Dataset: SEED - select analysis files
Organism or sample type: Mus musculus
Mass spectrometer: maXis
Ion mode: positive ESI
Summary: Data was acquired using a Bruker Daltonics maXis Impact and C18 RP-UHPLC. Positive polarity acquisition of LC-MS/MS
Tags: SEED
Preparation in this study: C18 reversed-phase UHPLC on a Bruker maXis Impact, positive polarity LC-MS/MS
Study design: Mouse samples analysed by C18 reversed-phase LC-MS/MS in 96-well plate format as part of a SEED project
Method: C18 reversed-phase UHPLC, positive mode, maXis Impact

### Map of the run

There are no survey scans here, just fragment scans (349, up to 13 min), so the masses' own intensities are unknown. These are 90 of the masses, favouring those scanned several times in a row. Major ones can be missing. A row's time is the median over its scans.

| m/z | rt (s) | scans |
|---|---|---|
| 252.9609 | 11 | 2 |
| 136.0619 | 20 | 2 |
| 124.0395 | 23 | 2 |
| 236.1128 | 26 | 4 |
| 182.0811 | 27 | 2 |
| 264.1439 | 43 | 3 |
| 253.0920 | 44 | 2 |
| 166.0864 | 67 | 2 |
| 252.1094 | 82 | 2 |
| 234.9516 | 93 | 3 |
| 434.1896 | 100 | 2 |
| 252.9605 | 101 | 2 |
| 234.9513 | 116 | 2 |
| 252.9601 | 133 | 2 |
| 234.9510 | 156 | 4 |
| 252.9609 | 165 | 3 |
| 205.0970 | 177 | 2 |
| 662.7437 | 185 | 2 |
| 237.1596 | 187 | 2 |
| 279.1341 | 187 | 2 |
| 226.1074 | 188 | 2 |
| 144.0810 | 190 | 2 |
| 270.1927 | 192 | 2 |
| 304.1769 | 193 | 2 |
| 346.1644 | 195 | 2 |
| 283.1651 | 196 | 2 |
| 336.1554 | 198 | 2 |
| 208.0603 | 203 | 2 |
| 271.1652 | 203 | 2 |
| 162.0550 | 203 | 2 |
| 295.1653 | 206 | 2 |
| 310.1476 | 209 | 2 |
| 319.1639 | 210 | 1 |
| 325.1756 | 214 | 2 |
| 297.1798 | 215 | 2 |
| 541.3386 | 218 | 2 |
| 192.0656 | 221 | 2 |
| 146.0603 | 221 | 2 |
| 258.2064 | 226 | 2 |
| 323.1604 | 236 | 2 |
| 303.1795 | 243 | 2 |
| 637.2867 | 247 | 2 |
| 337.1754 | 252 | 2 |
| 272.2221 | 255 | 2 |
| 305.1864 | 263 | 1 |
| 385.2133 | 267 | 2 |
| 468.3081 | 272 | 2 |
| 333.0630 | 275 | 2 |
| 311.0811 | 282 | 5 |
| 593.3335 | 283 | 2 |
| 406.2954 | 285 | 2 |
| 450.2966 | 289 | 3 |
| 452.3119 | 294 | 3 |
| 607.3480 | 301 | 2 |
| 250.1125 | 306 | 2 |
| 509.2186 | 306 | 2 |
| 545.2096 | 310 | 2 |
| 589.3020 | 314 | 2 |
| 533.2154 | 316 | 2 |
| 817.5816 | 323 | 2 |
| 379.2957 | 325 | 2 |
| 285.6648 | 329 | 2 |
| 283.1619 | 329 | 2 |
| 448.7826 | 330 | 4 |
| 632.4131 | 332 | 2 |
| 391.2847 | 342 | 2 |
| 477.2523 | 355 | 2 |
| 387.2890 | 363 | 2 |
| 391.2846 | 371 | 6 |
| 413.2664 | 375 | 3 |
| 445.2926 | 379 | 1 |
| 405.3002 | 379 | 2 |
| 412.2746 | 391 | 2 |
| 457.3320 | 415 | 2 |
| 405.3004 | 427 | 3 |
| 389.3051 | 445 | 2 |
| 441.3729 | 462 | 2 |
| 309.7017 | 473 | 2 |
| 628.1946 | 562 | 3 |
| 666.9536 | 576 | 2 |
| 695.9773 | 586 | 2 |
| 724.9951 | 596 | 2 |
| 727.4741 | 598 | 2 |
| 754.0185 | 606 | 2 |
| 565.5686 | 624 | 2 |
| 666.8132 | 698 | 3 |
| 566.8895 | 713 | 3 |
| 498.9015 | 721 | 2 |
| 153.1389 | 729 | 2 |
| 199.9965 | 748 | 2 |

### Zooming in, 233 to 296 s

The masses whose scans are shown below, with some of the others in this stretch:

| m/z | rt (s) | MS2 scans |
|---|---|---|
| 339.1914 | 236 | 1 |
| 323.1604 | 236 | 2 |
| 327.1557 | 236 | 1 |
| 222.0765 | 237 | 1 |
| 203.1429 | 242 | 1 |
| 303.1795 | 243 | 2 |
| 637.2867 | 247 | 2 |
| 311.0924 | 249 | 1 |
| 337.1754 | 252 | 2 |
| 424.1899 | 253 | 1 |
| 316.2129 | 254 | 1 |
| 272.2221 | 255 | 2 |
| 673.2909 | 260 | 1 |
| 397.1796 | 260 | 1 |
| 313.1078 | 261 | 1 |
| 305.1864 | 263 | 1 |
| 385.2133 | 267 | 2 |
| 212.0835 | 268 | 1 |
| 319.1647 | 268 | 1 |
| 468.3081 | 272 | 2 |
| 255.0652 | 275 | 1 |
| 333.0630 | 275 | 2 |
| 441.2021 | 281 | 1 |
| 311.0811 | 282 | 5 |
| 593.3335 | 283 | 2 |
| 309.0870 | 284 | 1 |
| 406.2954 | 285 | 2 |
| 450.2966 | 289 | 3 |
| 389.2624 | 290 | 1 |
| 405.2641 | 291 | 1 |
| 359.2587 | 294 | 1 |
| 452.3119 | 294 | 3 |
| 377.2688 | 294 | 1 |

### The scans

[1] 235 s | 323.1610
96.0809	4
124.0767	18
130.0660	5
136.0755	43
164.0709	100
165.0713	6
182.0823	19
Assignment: Ion formula probably C16H23N2O5+.
Fragment ions:
  m/z 182.0823 C9H12NO3+ loss of C7H11NO2
  m/z 164.0709 C9H10NO2+ loss of C7H13NO3
  m/z 136.0755 C8H10NO+ loss of C8H13NO4
  m/z 130.0660 C9H8N+ loss of C7H15NO5
  m/z 124.0767 C7H10NO+ loss of C9H13NO4
  m/z 96.0809 C6H10N+

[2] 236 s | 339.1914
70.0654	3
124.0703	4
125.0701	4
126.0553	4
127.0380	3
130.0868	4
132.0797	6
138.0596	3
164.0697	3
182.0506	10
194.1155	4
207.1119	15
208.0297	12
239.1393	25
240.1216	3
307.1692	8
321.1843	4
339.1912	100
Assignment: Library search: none. Formula: undetermined. By mass alone: 130.0868 C6H12NO2+, 126.0553 C6H8NO2+, 70.0654 C4H8N+.

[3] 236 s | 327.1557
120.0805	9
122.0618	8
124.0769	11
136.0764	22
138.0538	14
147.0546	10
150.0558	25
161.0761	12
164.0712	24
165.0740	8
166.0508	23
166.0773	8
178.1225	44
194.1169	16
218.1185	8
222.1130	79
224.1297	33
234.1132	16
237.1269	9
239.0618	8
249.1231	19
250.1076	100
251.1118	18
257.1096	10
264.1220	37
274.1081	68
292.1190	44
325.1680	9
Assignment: Likely formula C15H22N2O6 ([M+H]+, ion C15H23N2O6+).
Fragment ions:
  m/z 292.1190 C15H18NO5+ loss of H2O + NH3
  m/z 274.1081 C15H16NO4+ loss of 2 H2O + NH3
  m/z 250.1076 C13H16NO4+ loss of C2H7NO2
  m/z 249.1231 C13H17N2O3+ loss of C2H6O3
  m/z 234.1132 C13H16NO3+ loss of C2H7NO3
  m/z 224.1297 C12H18NO3+ loss of C3H5NO3
  m/z 222.1130 C12H16NO3+ loss of C3H7NO3
  m/z 218.1185 C13H16NO2+ loss of C2H7NO4
  m/z 178.1225 C11H16NO+ loss of C4H7NO5
  m/z 166.0508 C8H8NO3+ loss of C7H15NO3
  m/z 164.0712 C9H10NO2+ loss of C6H13NO4
  m/z 150.0558 C8H8NO2+ loss of C7H15NO4
  m/z 147.0546 C8H7N2O+ loss of C7H16O5
  m/z 136.0764 C8H10NO+ loss of C7H13NO5
  m/z 124.0769 C7H10NO+
  m/z 120.0805 C8H10N+

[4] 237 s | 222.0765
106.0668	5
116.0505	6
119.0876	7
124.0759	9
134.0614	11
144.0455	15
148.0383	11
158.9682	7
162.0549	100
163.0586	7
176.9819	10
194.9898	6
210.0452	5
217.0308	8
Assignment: Likely formula C11H11NO4 ([M+H]+, ion C11H12NO4+). Class: Indoles and derivatives. A better scan would help confirm this.
Fragment ions:
  m/z 162.0549 C9H8NO2+ loss of C2H4O2
  m/z 144.0455 C9H6NO+ loss of C2H6O3
  m/z 124.0759 C7H10NO+ loss of C4H2O3
  m/z 116.0505 C8H6N+ loss of C3H6O4
Structure candidates for C11H11NO4 [M+H]+, most likely first:
  3,5-dihydroxy-3-(2-oxopropyl)-1H-indol-2-one, CC(=O)CC1(O)C(=O)Nc2ccc(O)cc21, p=19%
  Methyl 5-hydroxyoxindole-3-acetate, COC(=O)CC1C(=O)Nc2ccc(O)cc21, p=14%
  (7-hydroxy-2-oxo-3,4-dihydro-1H-quinolin-3-yl) acetate, CC(=O)OC1Cc2ccc(O)cc2NC1=O, p=3%
  not listed, p=64%

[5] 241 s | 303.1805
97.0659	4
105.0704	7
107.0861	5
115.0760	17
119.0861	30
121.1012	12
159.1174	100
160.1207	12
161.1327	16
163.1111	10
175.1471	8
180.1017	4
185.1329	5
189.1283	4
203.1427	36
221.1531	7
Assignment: Likely formula C15H26O6 ([M+H]+, ion C15H27O6+).
Fragment ions:
  m/z 221.1531 C14H21O2+
  m/z 203.1427 C14H19O+
  m/z 189.1283 C13H17O+
  m/z 185.1329 C14H17+
  m/z 161.1327 C12H17+
  m/z 159.1174 C12H15+
  m/z 121.1012 C9H13+ loss of C6H14O6
  m/z 119.0861 C9H11+
  m/z 115.0760 C6H11O2+ loss of C9H16O4
  m/z 107.0861 C8H11+ loss of C7H16O6
  m/z 105.0704 C8H9+
  m/z 97.0659 C6H9O+

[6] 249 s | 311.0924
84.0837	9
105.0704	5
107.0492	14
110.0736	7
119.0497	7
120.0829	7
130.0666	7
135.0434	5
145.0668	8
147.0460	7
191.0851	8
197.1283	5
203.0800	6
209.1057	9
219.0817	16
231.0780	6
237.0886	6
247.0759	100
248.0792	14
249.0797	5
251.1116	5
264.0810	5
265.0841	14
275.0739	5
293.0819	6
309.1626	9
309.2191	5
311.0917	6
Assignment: Ion formula probably C18H15O5+.
Fragment ions:
  m/z 311.0917 precursor
  m/z 293.0819 C18H13O4+ loss of H2O
  m/z 247.0759 C17H11O2+ loss of CH2O2 + H2O
  m/z 219.0817 C16H11O+ loss of C2H4O4
  m/z 191.0851 C15H11+ loss of C3H4O5
  m/z 135.0434 C8H7O2+ loss of C10H8O3
  m/z 119.0497 C8H7O+ loss of C10H8O4
  m/z 107.0492 C7H7O+
  m/z 105.0704 C8H9+

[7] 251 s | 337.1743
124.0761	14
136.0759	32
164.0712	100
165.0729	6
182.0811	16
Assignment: Ion formula probably C17H25N2O5+.
Fragment ions:
  m/z 182.0811 C9H12NO3+ loss of C8H13NO2
  m/z 164.0712 C9H10NO2+ loss of C8H15NO3
  m/z 136.0759 C8H10NO+
  m/z 124.0761 C7H10NO+

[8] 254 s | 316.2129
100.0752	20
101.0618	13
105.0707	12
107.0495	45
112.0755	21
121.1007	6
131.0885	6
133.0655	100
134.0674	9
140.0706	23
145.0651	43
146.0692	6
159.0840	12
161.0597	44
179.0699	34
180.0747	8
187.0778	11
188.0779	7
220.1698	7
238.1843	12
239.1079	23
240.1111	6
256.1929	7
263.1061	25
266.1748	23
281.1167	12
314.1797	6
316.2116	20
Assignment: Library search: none. Formula: undetermined. By mass alone: 121.1007 C9H13+, 107.0495 C7H7O+, 105.0707 C8H9+.

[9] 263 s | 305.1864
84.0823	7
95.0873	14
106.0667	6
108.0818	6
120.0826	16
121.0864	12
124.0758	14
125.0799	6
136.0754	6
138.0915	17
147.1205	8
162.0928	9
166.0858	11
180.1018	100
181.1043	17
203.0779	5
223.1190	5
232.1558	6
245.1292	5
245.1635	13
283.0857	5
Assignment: Ion formula probably C17H25N2O3+. The call may need more than this one scan.
Fragment ions:
  m/z 245.1292 C14H17N2O2+ loss of C3H8O
  m/z 180.1018 C10H14NO2+ loss of C7H11NO
  m/z 166.0858 C9H12NO2+ loss of C8H13NO
  m/z 138.0915 C8H12NO+ loss of C9H13NO2
  m/z 136.0754 C8H10NO+ loss of C9H15NO2
  m/z 124.0758 C7H10NO+ loss of C10H15NO2
  m/z 121.0864 C5H13O3+ loss of C12H12N2
  m/z 108.0818 C7H10N+ loss of C10H15NO3
Structure candidates for C17H24N2O3 [M+H]+, most likely first:
  CC(NC(Cc1ccccc1)C(=O)O)C(=O)NC1CCCC1 (in silico), p=11%
  not listed, p=89%

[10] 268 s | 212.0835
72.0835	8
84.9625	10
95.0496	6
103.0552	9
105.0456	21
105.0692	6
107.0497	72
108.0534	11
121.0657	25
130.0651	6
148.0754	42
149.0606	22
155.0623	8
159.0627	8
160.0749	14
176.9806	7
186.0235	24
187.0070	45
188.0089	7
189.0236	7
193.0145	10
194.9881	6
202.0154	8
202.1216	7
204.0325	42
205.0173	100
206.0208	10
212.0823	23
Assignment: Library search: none. Formula: undetermined. By mass alone: 130.0651 C9H8N+, 121.0657 C8H9O+, 107.0497 C7H7O+, 105.0456 C6H5N2+, 95.0496 C6H7O+.

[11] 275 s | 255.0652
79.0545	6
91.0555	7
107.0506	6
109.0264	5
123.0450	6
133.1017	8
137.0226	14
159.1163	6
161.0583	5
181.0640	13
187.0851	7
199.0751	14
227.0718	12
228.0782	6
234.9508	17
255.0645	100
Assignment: Likely formula C15H10O4 ([M+H]+, ion C15H11O4+).

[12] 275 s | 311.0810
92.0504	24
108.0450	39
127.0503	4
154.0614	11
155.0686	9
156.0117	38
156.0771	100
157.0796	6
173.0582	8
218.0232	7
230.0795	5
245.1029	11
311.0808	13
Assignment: [M+H]+ of C12H14N4O4S, probably Sulfadimethoxine, COc1cc(NS(=O)(=O)c2ccc(N)cc2)nc(OC)n1. Class: Benzene and substituted derivatives.
Fragment ions:
  m/z 311.0808 precursor
  m/z 245.1029 C12H13N4O2+ loss of H2O2S
  m/z 218.0232 C6H8N3O4S+ loss of C6H7N
  m/z 156.0771 C6H10N3O2+ loss of C6H5NO2S
  m/z 156.0117 C6H6NO2S+ loss of C6H9N3O2
  m/z 154.0614 C6H8N3O2+ loss of C6H7NO2S
  m/z 127.0503 C5H7N2O2+ loss of C7H8N2O2S
  m/z 108.0450 C6H6NO+
  m/z 92.0504 C6H6N+
Structure candidates for C12H14N4O4S [M+H]+, most likely first:
  Sulfadimethoxine, COc1cc(NS(=O)(=O)c2ccc(N)cc2)nc(OC)n1, p=79%
  sulphamoprine, COc1cc(OC)nc(NS(=O)(=O)c2ccc(N)cc2)n1, p=9%
  Sulfadoxine, COc1ncnc(NS(=O)(=O)c2ccc(N)cc2)c1OC, p=5%
  not listed, p=7%

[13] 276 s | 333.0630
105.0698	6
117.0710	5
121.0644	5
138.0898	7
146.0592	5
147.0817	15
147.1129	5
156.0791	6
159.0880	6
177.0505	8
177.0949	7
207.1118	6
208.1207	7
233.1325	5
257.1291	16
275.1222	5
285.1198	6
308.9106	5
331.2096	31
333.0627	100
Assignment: The ion is C12H14N4NaO4S+. This ion alone may not settle the call.

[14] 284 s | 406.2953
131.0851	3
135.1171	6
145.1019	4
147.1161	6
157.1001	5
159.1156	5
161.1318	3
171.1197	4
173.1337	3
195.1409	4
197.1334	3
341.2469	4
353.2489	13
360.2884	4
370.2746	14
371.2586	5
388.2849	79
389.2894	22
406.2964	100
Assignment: Likely formula C24H39NO4 ([M+H]+, ion C24H40NO4+). Class: Steroids and steroid derivatives.
Fragment ions:
  m/z 406.2964 precursor
  m/z 388.2849 C24H38NO3+ loss of H2O
  m/z 371.2586 C24H35O3+ loss of H2O + NH3
  m/z 370.2746 C24H36NO2+ loss of 2 H2O
  m/z 353.2489 C24H33O2+ loss of 2 H2O + NH3
  m/z 341.2469 C23H33O2+
  m/z 197.1334 C15H17+
  m/z 173.1337 C13H17+
  m/z 145.1019 C11H13+
  m/z 135.1171 C10H15+
  m/z 131.0851 C10H11+
Structure candidates for C24H39NO4 [M+H]+, most likely first:
  CC(CCC(=O)O)C1CCC2C3C(=NO)CC4CC(O)CCC4(C)C3CCC12C, p=13%
  CC(CCC(=O)O)C1CCC2C3NC(=O)CC4CC(O)CCC4(C)C3CCC12C, p=10%
  CC(CCC(=O)O)C1CCC2C3CCC4CC(O)CCC4(C)C3CC(=O)NC12C, p=6%
  CC(CCC(=O)O)C1CCC2C3C(N)C(=O)C4CC(O)CCC4(C)C3CCC12C (in silico), p=6%
  CC(CCC(=O)O)C1CCC2C1(C)CCC1C3(C)CCC(O)CC3CC(=O)C12N, p=4%
  not listed, p=61%

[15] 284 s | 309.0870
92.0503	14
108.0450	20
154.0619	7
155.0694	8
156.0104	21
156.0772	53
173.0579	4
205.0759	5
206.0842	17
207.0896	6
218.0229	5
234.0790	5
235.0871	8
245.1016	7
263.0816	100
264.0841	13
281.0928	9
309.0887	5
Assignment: [M+H]+ of C17H12N2O4, probably Flazin, O=C(O)c1cc2c([nH]c3ccccc32)c(-c2ccc(CO)o2)n1. Class: Harmala alkaloids.
Fragment ions:
  m/z 309.0887 precursor
  m/z 281.0928 C16H13N2O3+ loss of CO
  m/z 263.0816 C16H11N2O2+ loss of CH2O2
  m/z 235.0871 C15H11N2O+ loss of C2H2O3
  m/z 206.0842 C14H10N2+•
  m/z 205.0759 C14H9N2+ loss of C3H4O4
  m/z 108.0450 C6H6NO+
  m/z 92.0503 C6H6N+
Structure candidates for C17H12N2O4 [M+H]+, most likely first:
  Flazin, O=C(O)c1cc2c([nH]c3ccccc32)c(-c2ccc(CO)o2)n1, p=75%
  not listed, p=25%

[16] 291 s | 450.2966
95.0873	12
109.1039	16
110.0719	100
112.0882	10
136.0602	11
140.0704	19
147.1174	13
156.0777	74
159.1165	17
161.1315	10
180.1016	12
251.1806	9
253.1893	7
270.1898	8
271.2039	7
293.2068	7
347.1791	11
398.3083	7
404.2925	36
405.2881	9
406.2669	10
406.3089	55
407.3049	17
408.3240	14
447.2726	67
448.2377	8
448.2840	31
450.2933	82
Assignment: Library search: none. Candidate ion formulas, none certain: C24H40N3O5+, score 0.82. Top candidate: [M+H]+ of C24H39N3O5. Assuming C24H40N3O5+: assigned product ions: 406.3089 C23H40N3O3+, 404.2925 C23H38N3O3+, 293.2068 C13H29N2O5+, 180.1016 C10H14NO2+, 159.1165 C12H15+, 156.0777 C6H10N3O2+, 147.1174 C11H15+, 140.0704 C7H10NO2+, 136.0602 C4H10NO4+, 110.0719 C5H8N3+. Precursor loses CO2 to 406.3089, CH2O2 to 404.2925.

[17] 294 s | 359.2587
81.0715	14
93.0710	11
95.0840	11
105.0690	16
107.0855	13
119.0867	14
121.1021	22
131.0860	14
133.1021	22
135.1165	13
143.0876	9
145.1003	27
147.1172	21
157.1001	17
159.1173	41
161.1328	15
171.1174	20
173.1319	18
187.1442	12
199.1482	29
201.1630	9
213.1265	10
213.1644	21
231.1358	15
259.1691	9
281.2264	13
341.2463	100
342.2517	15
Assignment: Likely formula C23H34O3 ([M+H]+, ion C23H35O3+). Class: Steroids and steroid derivatives.
Fragment ions:
  m/z 281.2264 C21H29+ loss of C2H6O3
  m/z 259.1691 C17H23O2+ loss of C6H12O
  m/z 213.1644 C16H21+ loss of C7H14O3
  m/z 199.1482 C15H19+ loss of C8H16O3
  m/z 173.1319 C13H17+ loss of C10H18O3
  m/z 171.1174 C13H15+ loss of C10H20O3
  m/z 161.1328 C12H17+ loss of C11H18O3
  m/z 159.1173 C12H15+
  m/z 147.1172 C11H15+
  m/z 135.1165 C10H15+
  m/z 133.1021 C10H13+
  m/z 131.0860 C10H11+
  m/z 121.1021 C9H13+
  m/z 119.0867 C9H11+
  m/z 107.0855 C8H11+
  m/z 93.0710 C7H9+
Structure candidates, most likely first:
  Norcholic acid, CC(CC(=O)O)C1CCC2C3C(O)CC4CC(O)CCC4(C)C3CC(O)C12C as [M+H-2H2O]+, p=9%
  Pregnenolone acetate, CC(=O)OC1CCC2(C)C(=CCC3C2CCC2(C)C(C(C)=O)CCC32)C1 as [M+H]+, p=4%
  not listed, p=87%

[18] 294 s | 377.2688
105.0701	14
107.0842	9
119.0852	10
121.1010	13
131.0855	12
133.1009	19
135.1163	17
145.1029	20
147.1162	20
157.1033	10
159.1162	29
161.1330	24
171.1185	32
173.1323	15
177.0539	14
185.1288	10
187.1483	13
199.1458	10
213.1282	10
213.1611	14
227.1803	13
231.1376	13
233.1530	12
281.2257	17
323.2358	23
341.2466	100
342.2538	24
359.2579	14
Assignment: [M+H-H2O]+ of C23H38O5; best candidate, uncertain: Norcholic acid, CC(CC(=O)O)C1CCC2C3C(O)CC4CC(O)CCC4(C)C3CC(O)C12C. Class: Steroids and steroid derivatives.
Fragment ions:
  m/z 359.2579 C23H35O3+ loss of H2O
  m/z 341.2466 C23H33O2+ loss of 2 H2O
  m/z 281.2257 C21H29+
  m/z 233.1530 C15H21O2+ loss of C8H16O2
  m/z 231.1376 C15H19O2+ loss of C8H18O2
  m/z 227.1803 C17H23+ loss of C6H14O4
  m/z 187.1483 C14H19+ loss of C9H18O4
  m/z 173.1323 C13H17+
  m/z 161.1330 C12H17+
  m/z 147.1162 C11H15+
  m/z 135.1163 C10H15+
  m/z 133.1009 C10H13+
  m/z 131.0855 C10H11+
  m/z 121.1010 C9H13+
  m/z 119.0852 C9H11+
  m/z 105.0701 C8H9+
Structure candidates, most likely first:
  Norcholic acid, CC(CC(=O)O)C1CCC2C3C(O)CC4CC(O)CCC4(C)C3CC(O)C12C as [M+H-H2O]+, p=57%
  Noravicholic acid, CC(CC(=O)O)C1C(O)CC2C3C(O)CC4CC(O)CCC4(C)C3CCC21C as [M+H-H2O]+, p=6%
  CC(CC(=O)O)C1CCC2C3C=CC4CC(O)CCC4(C)C3CC(O)C12C as [M+H]+, p=5%
  Norhyocholic acid, CC(CC(=O)O)C1CCC2C3C(O)C(O)C4CC(O)CCC4(C)C3CCC12C as [M+H-H2O]+, p=3%
  not listed, p=29%

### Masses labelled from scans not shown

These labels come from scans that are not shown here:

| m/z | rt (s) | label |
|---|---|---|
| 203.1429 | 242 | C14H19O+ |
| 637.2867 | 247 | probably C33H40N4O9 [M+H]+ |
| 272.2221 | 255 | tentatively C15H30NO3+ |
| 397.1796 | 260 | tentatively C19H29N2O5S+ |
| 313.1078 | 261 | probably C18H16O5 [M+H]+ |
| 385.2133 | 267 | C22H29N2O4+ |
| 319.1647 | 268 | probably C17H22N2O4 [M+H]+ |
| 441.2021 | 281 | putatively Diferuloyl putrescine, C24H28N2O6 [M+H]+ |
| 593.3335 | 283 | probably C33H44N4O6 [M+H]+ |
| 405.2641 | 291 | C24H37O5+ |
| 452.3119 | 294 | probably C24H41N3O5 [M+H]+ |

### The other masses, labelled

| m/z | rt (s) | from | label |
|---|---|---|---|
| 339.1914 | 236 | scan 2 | unknown |
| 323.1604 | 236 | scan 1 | tentatively C16H23N2O5+ |
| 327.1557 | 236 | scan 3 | probably C15H22N2O6 [M+H]+ |
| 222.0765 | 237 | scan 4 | probably C11H11NO4 [M+H]+ |
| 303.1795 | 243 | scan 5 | probably C15H26O6 [M+H]+ |
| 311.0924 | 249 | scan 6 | tentatively C18H15O5+ |
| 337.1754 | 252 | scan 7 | tentatively C17H25N2O5+ |
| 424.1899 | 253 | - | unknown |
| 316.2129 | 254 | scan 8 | unknown |
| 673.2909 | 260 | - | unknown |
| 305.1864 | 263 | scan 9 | tentatively C17H25N2O3+ |
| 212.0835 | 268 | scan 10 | unknown |
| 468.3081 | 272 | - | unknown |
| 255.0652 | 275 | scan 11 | probably C15H10O4 [M+H]+ |
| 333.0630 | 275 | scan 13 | probably C12H14N4NaO4S+ |
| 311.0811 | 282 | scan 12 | likely Sulfadimethoxine, C12H14N4O4S [M+H]+, often an added standard |
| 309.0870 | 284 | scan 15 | likely Flazin, C17H12N2O4 [M+H]+ |
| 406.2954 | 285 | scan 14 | probably C24H39NO4 [M+H]+ |
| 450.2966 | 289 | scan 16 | unknown |
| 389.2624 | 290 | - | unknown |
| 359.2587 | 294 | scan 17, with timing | probably [M+H-2H2O]+ of the molecule that gives 377.2688 (tentatively Norcholic acid) |
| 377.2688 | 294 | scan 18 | tentatively Norcholic acid, C23H38O5 [M+H-H2O]+ |

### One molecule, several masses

- At 294 s, 2 masses probably come from one molecule, tentatively Norcholic acid (C23H38O5): 377.2688 [M+H-H2O]+ and 359.2587 [M+H-2H2O]+.